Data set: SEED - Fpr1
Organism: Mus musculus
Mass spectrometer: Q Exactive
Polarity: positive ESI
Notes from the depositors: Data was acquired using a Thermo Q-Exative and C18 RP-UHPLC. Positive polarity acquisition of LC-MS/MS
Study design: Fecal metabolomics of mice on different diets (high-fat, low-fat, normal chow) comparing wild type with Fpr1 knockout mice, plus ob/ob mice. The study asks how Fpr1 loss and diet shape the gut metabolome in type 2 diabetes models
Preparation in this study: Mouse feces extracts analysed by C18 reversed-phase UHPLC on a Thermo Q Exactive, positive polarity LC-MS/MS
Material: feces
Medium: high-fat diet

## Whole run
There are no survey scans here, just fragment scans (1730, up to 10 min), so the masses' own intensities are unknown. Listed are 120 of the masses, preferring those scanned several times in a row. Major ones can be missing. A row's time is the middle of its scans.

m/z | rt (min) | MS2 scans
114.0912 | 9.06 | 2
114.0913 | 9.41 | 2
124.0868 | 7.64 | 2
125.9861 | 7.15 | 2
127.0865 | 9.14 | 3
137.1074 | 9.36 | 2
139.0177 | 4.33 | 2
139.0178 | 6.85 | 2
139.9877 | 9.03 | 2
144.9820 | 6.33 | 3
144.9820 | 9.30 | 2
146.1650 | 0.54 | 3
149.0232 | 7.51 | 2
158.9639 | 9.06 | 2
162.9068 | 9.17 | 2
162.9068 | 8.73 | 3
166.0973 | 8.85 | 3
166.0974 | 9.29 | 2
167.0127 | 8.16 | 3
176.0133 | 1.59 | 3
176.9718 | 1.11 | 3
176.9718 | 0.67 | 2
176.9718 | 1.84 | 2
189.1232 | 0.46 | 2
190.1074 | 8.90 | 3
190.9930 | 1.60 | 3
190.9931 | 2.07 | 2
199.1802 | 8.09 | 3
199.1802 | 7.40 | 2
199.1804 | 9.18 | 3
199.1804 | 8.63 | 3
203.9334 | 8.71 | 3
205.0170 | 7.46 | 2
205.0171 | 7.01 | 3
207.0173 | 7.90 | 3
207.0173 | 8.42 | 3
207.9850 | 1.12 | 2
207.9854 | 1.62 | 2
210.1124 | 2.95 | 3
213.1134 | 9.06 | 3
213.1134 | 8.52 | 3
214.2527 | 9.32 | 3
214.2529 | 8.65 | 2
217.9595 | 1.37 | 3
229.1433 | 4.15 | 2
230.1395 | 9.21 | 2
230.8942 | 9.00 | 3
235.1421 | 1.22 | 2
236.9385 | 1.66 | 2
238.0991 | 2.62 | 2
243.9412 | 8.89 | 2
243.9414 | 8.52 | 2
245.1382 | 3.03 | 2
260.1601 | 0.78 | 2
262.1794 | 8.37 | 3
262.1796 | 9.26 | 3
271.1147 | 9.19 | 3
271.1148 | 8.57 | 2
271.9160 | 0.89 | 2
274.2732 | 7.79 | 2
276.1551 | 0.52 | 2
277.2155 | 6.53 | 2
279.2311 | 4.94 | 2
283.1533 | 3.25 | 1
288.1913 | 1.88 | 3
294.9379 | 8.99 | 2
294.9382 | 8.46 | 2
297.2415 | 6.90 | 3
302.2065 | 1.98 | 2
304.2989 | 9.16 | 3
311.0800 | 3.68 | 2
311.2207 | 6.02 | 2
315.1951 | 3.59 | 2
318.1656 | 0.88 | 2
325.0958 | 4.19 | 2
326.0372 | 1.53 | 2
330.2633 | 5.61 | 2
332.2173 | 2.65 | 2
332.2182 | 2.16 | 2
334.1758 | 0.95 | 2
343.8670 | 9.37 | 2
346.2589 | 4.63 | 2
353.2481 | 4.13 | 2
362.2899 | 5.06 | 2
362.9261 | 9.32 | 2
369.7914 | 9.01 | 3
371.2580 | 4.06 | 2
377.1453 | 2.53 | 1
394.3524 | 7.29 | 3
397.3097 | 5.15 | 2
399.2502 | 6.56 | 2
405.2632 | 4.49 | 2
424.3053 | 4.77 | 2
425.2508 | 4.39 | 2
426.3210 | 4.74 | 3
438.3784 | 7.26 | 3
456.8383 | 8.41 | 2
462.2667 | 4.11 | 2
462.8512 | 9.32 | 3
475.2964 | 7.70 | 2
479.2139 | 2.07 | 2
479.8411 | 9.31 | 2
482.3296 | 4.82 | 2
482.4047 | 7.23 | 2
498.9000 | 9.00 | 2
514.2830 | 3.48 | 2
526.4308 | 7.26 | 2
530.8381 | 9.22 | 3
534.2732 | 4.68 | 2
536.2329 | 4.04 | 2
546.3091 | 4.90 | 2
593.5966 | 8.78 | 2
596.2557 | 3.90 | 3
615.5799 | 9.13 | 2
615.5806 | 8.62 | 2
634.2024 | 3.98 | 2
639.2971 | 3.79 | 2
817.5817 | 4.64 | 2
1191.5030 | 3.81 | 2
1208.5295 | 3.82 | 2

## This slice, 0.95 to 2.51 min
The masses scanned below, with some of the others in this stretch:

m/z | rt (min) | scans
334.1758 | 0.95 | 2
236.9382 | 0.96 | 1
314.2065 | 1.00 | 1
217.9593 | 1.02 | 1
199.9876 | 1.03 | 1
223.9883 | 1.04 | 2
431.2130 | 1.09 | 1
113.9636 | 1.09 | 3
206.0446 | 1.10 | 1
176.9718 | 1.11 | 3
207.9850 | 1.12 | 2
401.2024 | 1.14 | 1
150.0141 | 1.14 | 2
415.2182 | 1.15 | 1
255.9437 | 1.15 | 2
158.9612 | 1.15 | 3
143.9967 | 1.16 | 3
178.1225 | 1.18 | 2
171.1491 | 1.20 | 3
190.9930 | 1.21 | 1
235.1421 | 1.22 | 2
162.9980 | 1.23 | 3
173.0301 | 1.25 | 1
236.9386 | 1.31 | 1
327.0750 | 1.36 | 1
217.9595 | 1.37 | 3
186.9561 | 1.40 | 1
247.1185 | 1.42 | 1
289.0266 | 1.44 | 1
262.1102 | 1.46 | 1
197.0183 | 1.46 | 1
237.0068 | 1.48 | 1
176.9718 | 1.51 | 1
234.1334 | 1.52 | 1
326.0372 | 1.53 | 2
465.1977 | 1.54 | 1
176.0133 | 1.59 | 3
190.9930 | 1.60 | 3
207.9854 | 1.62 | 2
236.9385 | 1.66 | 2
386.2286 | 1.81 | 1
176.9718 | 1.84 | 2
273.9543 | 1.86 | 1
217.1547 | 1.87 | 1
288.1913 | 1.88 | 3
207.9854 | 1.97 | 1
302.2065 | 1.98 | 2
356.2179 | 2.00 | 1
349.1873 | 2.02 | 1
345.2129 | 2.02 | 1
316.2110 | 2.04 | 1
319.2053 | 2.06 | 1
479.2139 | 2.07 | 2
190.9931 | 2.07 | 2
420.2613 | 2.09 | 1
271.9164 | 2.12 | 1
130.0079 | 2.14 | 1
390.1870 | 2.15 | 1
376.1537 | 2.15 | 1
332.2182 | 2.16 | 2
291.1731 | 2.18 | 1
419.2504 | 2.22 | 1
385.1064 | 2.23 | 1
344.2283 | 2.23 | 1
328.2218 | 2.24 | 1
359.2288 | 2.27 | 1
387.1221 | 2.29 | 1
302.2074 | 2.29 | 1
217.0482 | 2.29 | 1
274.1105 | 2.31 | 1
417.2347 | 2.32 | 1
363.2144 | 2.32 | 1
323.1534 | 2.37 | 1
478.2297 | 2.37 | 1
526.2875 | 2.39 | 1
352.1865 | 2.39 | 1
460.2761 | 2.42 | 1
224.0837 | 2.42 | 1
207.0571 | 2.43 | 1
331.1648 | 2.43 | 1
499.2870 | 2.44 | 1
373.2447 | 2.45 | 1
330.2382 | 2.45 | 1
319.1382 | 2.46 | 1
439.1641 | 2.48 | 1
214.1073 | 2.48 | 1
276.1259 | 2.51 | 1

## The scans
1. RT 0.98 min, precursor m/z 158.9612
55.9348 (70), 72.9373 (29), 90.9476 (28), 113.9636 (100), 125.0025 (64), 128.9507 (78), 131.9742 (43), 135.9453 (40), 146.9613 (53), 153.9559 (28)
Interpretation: Likely inorganic or metal-containing ion. Estimated probability 0.80.

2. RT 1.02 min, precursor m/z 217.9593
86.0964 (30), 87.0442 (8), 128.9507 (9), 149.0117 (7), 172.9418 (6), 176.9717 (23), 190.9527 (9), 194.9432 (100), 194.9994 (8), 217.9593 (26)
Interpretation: Likely inorganic or metal-containing ion. Estimated probability 0.80.

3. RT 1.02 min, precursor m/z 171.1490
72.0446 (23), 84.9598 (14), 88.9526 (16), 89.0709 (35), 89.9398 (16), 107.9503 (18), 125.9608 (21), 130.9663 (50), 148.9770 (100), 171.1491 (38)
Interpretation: Tentative composition C9H19N2O+. Some main peaks are unassigned, so the spectrum may be mixed.

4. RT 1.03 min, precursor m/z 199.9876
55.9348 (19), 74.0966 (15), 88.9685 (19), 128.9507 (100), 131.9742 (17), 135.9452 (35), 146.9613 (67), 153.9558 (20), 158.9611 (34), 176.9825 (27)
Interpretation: Likely inorganic or metal-containing ion. Estimated probability 0.80.

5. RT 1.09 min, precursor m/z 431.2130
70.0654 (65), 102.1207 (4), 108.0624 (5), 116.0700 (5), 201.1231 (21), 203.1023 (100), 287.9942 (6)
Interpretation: C18H31N4O8+; most likely C18H30N4O8 as [M+H]+. No structure assigned. Estimated probability 0.98. Class: Polypeptides.
Annotated peaks: 203.1023: C8H15N2O4+; 201.1231: C9H17N2O3+; 116.0700: C5H10NO2+; 70.0654: C4H8N+
Ranked candidates for C18H30N4O8 [M+H]+: CCC(C)C(NC(=O)C(N)CC(=O)O)C(=O)N1CCCC1C(=O)NC(CO)C(=O)O (in silico) (0.11); CC(C)CC(NC(=O)C(N)CC(=O)O)C(=O)N1CCCC1C(=O)NC(CO)C(=O)O (in silico) (0.06); other (0.83)

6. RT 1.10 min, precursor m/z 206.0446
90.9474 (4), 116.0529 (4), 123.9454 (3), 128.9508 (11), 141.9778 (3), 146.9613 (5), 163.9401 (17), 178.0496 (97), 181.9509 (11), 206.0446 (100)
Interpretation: [M+H]+ of C10H7NO4, probably xanthurenic acid, O=C(O)c1cc(O)c2cccc(O)c2n1. Estimated probability 0.70. Class: Quinolines and derivatives.
Annotated peaks: 206.0446: C10H8NO4+ (precursor); 178.0496: C9H8NO3+ loss of CO
Ranked candidates for C10H7NO4 [M+H]+: xanthurenic acid, O=C(O)c1cc(O)c2cccc(O)c2n1 (0.70); other (0.30)

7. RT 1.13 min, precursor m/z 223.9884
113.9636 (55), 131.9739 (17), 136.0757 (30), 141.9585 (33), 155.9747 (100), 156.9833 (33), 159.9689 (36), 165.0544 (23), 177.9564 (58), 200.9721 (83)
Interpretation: Likely inorganic or metal-containing ion. Estimated probability 0.80.

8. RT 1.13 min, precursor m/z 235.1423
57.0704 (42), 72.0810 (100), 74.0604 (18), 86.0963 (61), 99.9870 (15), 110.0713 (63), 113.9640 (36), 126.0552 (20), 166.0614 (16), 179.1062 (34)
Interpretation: Small ions: 126.0552 C6H8NO2+, 86.0963 C5H12N+, 74.0604 C3H8NO+, 72.0810 C4H10N+, 57.0704 C4H9+. No confident formula. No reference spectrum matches.

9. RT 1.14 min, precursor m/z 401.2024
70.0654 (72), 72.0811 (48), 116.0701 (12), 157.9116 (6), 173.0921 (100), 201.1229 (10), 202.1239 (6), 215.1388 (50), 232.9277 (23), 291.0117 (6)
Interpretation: C17H29N4O7+; most likely C17H28N4O7 as [M+H]+. No structure assigned. Estimated probability 0.98.
Annotated peaks: 215.1388: C10H19N2O3+; 201.1229: C9H17N2O3+; 173.0921: C7H13N2O3+; 116.0701: C5H10NO2+; 72.0811: C4H10N+; 70.0654: C4H8N+

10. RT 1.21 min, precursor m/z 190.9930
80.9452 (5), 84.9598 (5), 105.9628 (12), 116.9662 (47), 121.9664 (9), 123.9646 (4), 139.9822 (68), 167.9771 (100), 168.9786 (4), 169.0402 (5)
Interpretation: Likely inorganic or metal-containing ion. Estimated probability 0.80.

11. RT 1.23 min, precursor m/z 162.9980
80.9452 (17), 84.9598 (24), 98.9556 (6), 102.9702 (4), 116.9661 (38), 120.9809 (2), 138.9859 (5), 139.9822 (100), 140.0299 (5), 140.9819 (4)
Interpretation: Likely inorganic or metal-containing ion. Estimated probability 0.80.

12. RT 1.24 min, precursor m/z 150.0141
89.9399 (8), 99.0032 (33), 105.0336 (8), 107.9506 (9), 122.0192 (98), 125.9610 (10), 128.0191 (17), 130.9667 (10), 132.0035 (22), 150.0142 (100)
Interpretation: Losses from the precursor: H2O to 132.0035, CO to 122.0192. No confident formula. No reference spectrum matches.

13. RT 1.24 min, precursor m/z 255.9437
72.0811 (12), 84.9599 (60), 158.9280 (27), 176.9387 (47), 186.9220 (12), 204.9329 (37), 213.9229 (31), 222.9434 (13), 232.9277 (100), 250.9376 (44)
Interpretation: Likely inorganic or metal-containing ion. Estimated probability 0.80.

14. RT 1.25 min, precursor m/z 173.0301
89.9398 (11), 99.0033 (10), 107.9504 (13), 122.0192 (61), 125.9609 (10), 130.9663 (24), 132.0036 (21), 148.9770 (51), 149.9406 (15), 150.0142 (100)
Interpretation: Likely inorganic or metal-containing ion. Estimated probability 0.80.

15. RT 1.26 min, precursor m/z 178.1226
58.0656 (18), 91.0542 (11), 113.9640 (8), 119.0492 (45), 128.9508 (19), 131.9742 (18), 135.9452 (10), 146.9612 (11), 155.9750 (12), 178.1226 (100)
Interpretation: Ion formula C11H16NO+; adduct and structure open.

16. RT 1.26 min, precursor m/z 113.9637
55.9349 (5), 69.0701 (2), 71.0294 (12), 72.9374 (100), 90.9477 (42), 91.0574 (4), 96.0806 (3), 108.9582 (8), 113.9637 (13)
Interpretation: Likely iron adduct ion: FeC2H4NO+. Estimated probability 0.97.

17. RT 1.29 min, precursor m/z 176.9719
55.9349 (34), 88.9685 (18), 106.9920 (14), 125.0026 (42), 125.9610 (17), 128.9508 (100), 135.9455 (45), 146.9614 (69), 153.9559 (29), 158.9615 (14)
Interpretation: Likely inorganic or metal-containing ion. Estimated probability 0.80.

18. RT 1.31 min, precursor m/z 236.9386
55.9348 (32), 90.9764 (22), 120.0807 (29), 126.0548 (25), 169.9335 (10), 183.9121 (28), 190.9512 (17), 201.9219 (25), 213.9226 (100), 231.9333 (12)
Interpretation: Likely inorganic or metal-containing ion. Estimated probability 0.80.

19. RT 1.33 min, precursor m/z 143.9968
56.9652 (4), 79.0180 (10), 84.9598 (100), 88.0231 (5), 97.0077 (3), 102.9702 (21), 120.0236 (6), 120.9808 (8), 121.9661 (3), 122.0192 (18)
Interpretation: Likely inorganic or metal-containing ion. A better scan would help confirm this. Estimated probability 0.78.

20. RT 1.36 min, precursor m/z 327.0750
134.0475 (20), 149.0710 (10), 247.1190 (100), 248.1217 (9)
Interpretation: Tentative composition C12H15N4O5S+. Estimated probability 0.68.
Annotated peaks: 247.1190: C12H15N4O2+ loss of SO3; 149.0710: C8H9N2O+; 134.0475: C7H6N2O+•

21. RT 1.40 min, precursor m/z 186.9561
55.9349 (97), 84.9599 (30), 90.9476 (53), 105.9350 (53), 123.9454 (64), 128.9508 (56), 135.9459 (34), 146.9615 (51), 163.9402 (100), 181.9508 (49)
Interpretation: Likely inorganic or metal-containing ion. Estimated probability 0.80.

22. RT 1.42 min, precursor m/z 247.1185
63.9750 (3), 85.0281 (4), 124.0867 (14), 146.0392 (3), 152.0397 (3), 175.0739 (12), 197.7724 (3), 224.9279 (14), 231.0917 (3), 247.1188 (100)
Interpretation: Small ions: 124.0867 C6H10N3+, 85.0281 C4H5O2+. No confident formula. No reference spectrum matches.

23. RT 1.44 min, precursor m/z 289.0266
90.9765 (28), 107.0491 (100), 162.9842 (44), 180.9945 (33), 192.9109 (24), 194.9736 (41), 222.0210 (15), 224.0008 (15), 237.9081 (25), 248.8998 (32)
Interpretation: Likely inorganic or metal-containing ion. Estimated probability 0.80.

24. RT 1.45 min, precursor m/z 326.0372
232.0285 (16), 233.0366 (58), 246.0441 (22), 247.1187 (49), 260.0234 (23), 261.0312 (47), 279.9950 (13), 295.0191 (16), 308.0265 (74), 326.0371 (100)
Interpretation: [M+H]+ of C11H11N5O3S2, probably Urothion, CSc1c(C(O)CO)sc2nc3nc(N)[nH]c(=O)c3nc12. A better scan would help confirm this. Estimated probability 0.70.
Annotated peaks: 326.0371: C11H12N5O3S2+ (precursor); 308.0265: C11H10N5O2S2+ loss of H2O; 295.0191: C10H9N5O2S2+•; 279.9950: C9H6N5O2S2+ loss of C2H6O; 261.0312: C10H7N5O2S+•; 260.0234: C10H6N5O2S+; 246.0441: C10H8N5OS+ loss of CH4O2S; 233.0366: C9H7N5OS+•; 232.0285: C9H6N5OS+ loss of C2H6O2S
Ranked candidates for C11H11N5O3S2 [M+H]+: Urothion, CSc1c(C(O)CO)sc2nc3nc(N)[nH]c(=O)c3nc12 (0.70); other (0.30)

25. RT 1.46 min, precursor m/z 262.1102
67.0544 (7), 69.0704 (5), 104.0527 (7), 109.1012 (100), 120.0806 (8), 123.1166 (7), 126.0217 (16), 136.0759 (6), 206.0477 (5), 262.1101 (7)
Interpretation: Ion formula C11H20NO4S+; adduct and structure open. Estimated probability 0.99.
Annotated peaks: 262.1101: C11H20NO4S+ (precursor); 206.0477: C7H12NO4S+ loss of C4H8; 136.0759: C8H10NO+; 126.0217: C2H8NO3S+; 123.1166: C9H15+; 120.0806: C8H10N+; 109.1012: C8H13+; 104.0527: C4H10NS+; 69.0704: C5H9+; 67.0544: C5H7+

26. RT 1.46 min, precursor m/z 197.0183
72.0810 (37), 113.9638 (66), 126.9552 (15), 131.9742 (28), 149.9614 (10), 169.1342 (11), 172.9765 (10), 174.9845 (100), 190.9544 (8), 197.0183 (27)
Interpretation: Likely inorganic or metal-containing ion. Estimated probability 0.80.

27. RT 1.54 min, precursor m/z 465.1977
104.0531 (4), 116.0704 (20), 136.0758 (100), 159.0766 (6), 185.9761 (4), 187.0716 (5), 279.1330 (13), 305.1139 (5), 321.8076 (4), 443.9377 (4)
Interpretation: C21H29N4O8+; most likely C21H28N4O8 as [M+H]+. No structure assigned. Estimated probability 0.96.
Annotated peaks: 305.1139: C15H17N2O5+; 279.1330: C14H19N2O4+; 187.0716: C7H11N2O4+; 159.0766: C6H11N2O3+; 136.0758: C8H10NO+; 116.0704: C5H10NO2+

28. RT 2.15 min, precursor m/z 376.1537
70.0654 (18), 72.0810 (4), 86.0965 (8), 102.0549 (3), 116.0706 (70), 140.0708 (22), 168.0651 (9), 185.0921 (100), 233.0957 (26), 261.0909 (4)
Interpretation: C15H26N3O6S+; most likely C15H25N3O6S as [M+H]+. No structure assigned. Estimated probability 0.99.
Annotated peaks: 233.0957: C9H17N2O3S+; 185.0921: C8H13N2O3+; 168.0651: C8H10NO3+; 140.0708: C7H10NO2+; 116.0706: C5H10NO2+; 86.0965: C5H12N+; 70.0654: C4H8N+

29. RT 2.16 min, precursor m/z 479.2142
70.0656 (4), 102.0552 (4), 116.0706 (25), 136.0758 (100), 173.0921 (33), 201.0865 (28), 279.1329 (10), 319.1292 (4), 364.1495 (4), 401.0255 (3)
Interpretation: C22H31N4O8+; most likely C22H30N4O8 as [M+H]+. No structure assigned. Estimated probability 0.99.
Annotated peaks: 279.1329: C14H19N2O4+; 201.0865: C8H13N2O4+; 173.0921: C7H13N2O3+; 136.0758: C8H10NO+; 116.0706: C5H10NO2+

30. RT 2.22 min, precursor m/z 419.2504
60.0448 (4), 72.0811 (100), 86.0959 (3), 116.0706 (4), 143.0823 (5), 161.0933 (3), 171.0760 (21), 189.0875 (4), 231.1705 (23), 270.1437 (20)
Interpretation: C18H35N4O7+; most likely C18H34N4O7 as [M+H]+. No structure assigned. Estimated probability 0.97.
Annotated peaks: 231.1705: C11H23N2O3+; 189.0875: C7H13N2O4+; 171.0760: C7H11N2O3+; 143.0823: C6H11N2O2+; 72.0811: C4H10N+; 60.0448: C2H6NO+
Ranked candidates for C18H34N4O7 [M+H]+: CC(C)CC(NC(=O)C(NC(=O)C(NC(=O)C(N)CO)C(C)O)C(C)C)C(=O)O (0.22); CCC(C)C(NC(=O)C(NC(=O)C(NC(=O)C(N)CO)C(C)O)C(C)C)C(=O)O (in silico) (0.03); other (0.75)

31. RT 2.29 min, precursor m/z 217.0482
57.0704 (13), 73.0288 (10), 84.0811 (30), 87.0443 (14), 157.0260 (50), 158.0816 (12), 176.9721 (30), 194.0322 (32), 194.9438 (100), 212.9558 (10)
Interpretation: Small ions: 87.0443 C4H7O2+, 84.0811 C5H10N+, 73.0288 C3H5O2+, 57.0704 C4H9+. No confident formula. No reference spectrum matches.

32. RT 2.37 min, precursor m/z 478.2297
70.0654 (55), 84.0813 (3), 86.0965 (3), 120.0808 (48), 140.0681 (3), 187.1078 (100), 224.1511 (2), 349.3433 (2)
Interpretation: Ion formula C22H32N5O7+; adduct and structure open. Estimated probability 0.94. Class: Polypeptides.
Annotated peaks: 187.1078: C8H15N2O3+; 120.0808: C8H10N+; 70.0654: C4H8N+

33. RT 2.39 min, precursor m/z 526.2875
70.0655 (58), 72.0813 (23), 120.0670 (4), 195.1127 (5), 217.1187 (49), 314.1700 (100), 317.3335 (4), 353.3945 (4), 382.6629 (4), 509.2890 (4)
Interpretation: Tentative composition C24H40N5O8+. Estimated probability 0.66.
Annotated peaks: 314.1700: C14H24N3O5+; 217.1187: C9H17N2O4+; 195.1127: C10H15N2O2+; 72.0813: C4H10N+; 70.0655: C4H8N+

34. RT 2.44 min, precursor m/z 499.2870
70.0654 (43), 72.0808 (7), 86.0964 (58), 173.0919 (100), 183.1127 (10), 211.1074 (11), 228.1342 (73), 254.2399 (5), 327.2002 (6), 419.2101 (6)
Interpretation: C22H39N6O7+; most likely C22H38N6O7 as [M+H]+. No structure assigned. Estimated probability 0.95.
Annotated peaks: 228.1342: C10H18N3O3+; 211.1074: C10H15N2O3+; 183.1127: C9H15N2O2+; 173.0919: C7H13N2O3+; 86.0964: C5H12N+; 72.0808: C4H10N+; 70.0654: C4H8N+

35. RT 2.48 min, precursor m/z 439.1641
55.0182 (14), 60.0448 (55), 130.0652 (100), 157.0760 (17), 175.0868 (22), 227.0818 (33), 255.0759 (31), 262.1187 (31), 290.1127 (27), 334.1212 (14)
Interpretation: C19H27N4O6S+; most likely C19H26N4O6S as [M+H]+. No structure assigned. Estimated probability 0.92.
Annotated peaks: 334.1212: C16H20N3O3S+; 290.1127: C14H16N3O4+; 262.1187: C13H16N3O3+; 227.0818: C13H11N2O2+; 175.0868: C10H11N2O+; 157.0760: C10H9N2+; 130.0652: C9H8N+; 60.0448: C2H6NO+; 55.0182: C3H3O+
Ranked candidates for C19H26N4O6S [M+H]+: CSCCC(NC(=O)C(CC1(O)C=Nc2ccccc21)NC(=O)C(N)CO)C(=O)O (in silico) (0.12); other (0.88)

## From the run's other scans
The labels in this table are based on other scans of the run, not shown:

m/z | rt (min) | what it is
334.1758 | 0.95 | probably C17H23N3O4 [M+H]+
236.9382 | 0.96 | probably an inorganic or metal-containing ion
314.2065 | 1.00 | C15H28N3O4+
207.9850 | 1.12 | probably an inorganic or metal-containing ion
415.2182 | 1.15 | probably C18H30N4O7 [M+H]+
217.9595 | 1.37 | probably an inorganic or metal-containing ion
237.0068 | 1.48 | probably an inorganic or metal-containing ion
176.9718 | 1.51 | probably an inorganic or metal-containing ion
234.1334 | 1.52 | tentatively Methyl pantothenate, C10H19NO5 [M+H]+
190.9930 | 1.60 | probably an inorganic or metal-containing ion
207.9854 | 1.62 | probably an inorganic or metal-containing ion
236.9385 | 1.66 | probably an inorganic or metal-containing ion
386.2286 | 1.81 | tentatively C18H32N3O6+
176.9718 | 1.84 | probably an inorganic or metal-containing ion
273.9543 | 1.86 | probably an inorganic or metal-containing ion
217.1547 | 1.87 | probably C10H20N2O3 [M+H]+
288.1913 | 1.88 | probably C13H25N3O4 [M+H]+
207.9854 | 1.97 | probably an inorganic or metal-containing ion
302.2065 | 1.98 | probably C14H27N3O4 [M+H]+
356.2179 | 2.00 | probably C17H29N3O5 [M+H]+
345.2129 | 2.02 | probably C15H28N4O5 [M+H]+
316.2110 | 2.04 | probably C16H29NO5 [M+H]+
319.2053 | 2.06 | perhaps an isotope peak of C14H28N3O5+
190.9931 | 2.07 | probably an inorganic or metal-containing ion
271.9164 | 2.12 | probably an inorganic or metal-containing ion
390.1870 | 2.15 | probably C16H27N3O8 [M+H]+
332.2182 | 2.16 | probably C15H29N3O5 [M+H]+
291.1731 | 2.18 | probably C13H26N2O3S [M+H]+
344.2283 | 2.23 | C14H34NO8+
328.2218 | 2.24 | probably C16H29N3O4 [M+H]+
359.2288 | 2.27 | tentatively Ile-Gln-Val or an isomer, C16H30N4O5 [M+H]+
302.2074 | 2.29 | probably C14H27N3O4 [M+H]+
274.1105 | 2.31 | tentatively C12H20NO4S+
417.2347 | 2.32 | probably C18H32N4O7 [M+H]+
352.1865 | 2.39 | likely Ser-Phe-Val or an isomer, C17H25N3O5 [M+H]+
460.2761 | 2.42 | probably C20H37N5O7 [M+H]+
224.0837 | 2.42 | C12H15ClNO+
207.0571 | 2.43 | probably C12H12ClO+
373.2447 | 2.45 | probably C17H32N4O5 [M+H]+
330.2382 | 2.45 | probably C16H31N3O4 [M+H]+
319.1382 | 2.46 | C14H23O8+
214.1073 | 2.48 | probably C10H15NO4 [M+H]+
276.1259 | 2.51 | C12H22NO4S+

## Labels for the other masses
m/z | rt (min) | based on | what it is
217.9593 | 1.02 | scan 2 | probably an inorganic or metal-containing ion
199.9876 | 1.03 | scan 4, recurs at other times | probably an inorganic or metal-containing ion (perhaps background, or a peak's tail)
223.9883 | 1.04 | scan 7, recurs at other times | probably an inorganic or metal-containing ion (perhaps background, or a peak's tail)
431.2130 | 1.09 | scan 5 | probably C18H30N4O8 [M+H]+
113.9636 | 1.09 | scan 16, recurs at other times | probably an iron adduct ion (perhaps background, or a peak's tail)
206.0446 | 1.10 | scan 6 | likely xanthurenic acid, C10H7NO4 [M+H]+
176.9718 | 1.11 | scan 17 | probably an inorganic or metal-containing ion
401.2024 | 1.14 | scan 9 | probably C17H28N4O7 [M+H]+
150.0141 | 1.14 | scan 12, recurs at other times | unknown (perhaps background, or a peak's tail)
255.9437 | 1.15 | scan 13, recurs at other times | probably an inorganic or metal-containing ion (perhaps background, or a peak's tail)
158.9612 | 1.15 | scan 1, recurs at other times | probably an inorganic or metal-containing ion (perhaps background, or a peak's tail)
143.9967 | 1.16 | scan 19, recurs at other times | probably an inorganic or metal-containing ion (perhaps background, or a peak's tail)
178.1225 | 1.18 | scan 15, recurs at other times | probably C11H16NO+ (perhaps background, or a peak's tail)
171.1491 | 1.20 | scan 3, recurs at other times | tentatively C9H19N2O+ (the spectrum may be mixed) (perhaps background, or a peak's tail)
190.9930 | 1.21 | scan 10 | probably an inorganic or metal-containing ion
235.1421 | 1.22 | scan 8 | unknown
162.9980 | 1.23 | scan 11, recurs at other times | probably an inorganic or metal-containing ion (perhaps background, or a peak's tail)
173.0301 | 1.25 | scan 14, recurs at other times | probably an inorganic or metal-containing ion (perhaps background, or a peak's tail)
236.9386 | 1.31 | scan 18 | probably an inorganic or metal-containing ion
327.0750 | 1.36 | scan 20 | tentatively C12H15N4O5S+
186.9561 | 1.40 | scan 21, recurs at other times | probably an inorganic or metal-containing ion (perhaps background, or a peak's tail)
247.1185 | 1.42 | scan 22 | unknown
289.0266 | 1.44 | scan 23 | probably an inorganic or metal-containing ion
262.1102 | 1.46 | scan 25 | C11H20NO4S+
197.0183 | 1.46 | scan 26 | probably an inorganic or metal-containing ion
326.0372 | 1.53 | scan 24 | likely Urothion, C11H11N5O3S2 [M+H]+
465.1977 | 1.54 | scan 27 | probably C21H28N4O8 [M+H]+
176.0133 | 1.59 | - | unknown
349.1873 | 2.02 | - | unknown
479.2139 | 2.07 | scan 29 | probably C22H30N4O8 [M+H]+
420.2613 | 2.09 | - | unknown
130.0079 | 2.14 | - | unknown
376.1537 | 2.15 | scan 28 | probably C15H25N3O6S [M+H]+
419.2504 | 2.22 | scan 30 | probably C18H34N4O7 [M+H]+
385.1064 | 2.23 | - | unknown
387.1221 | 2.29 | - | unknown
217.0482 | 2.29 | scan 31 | unknown
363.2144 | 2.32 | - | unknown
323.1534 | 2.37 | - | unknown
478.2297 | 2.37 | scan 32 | C22H32N5O7+
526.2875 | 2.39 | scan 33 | tentatively C24H40N5O8+
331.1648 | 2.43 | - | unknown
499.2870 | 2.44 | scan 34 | probably C22H38N6O7 [M+H]+
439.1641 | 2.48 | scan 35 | probably C19H26N4O6S [M+H]+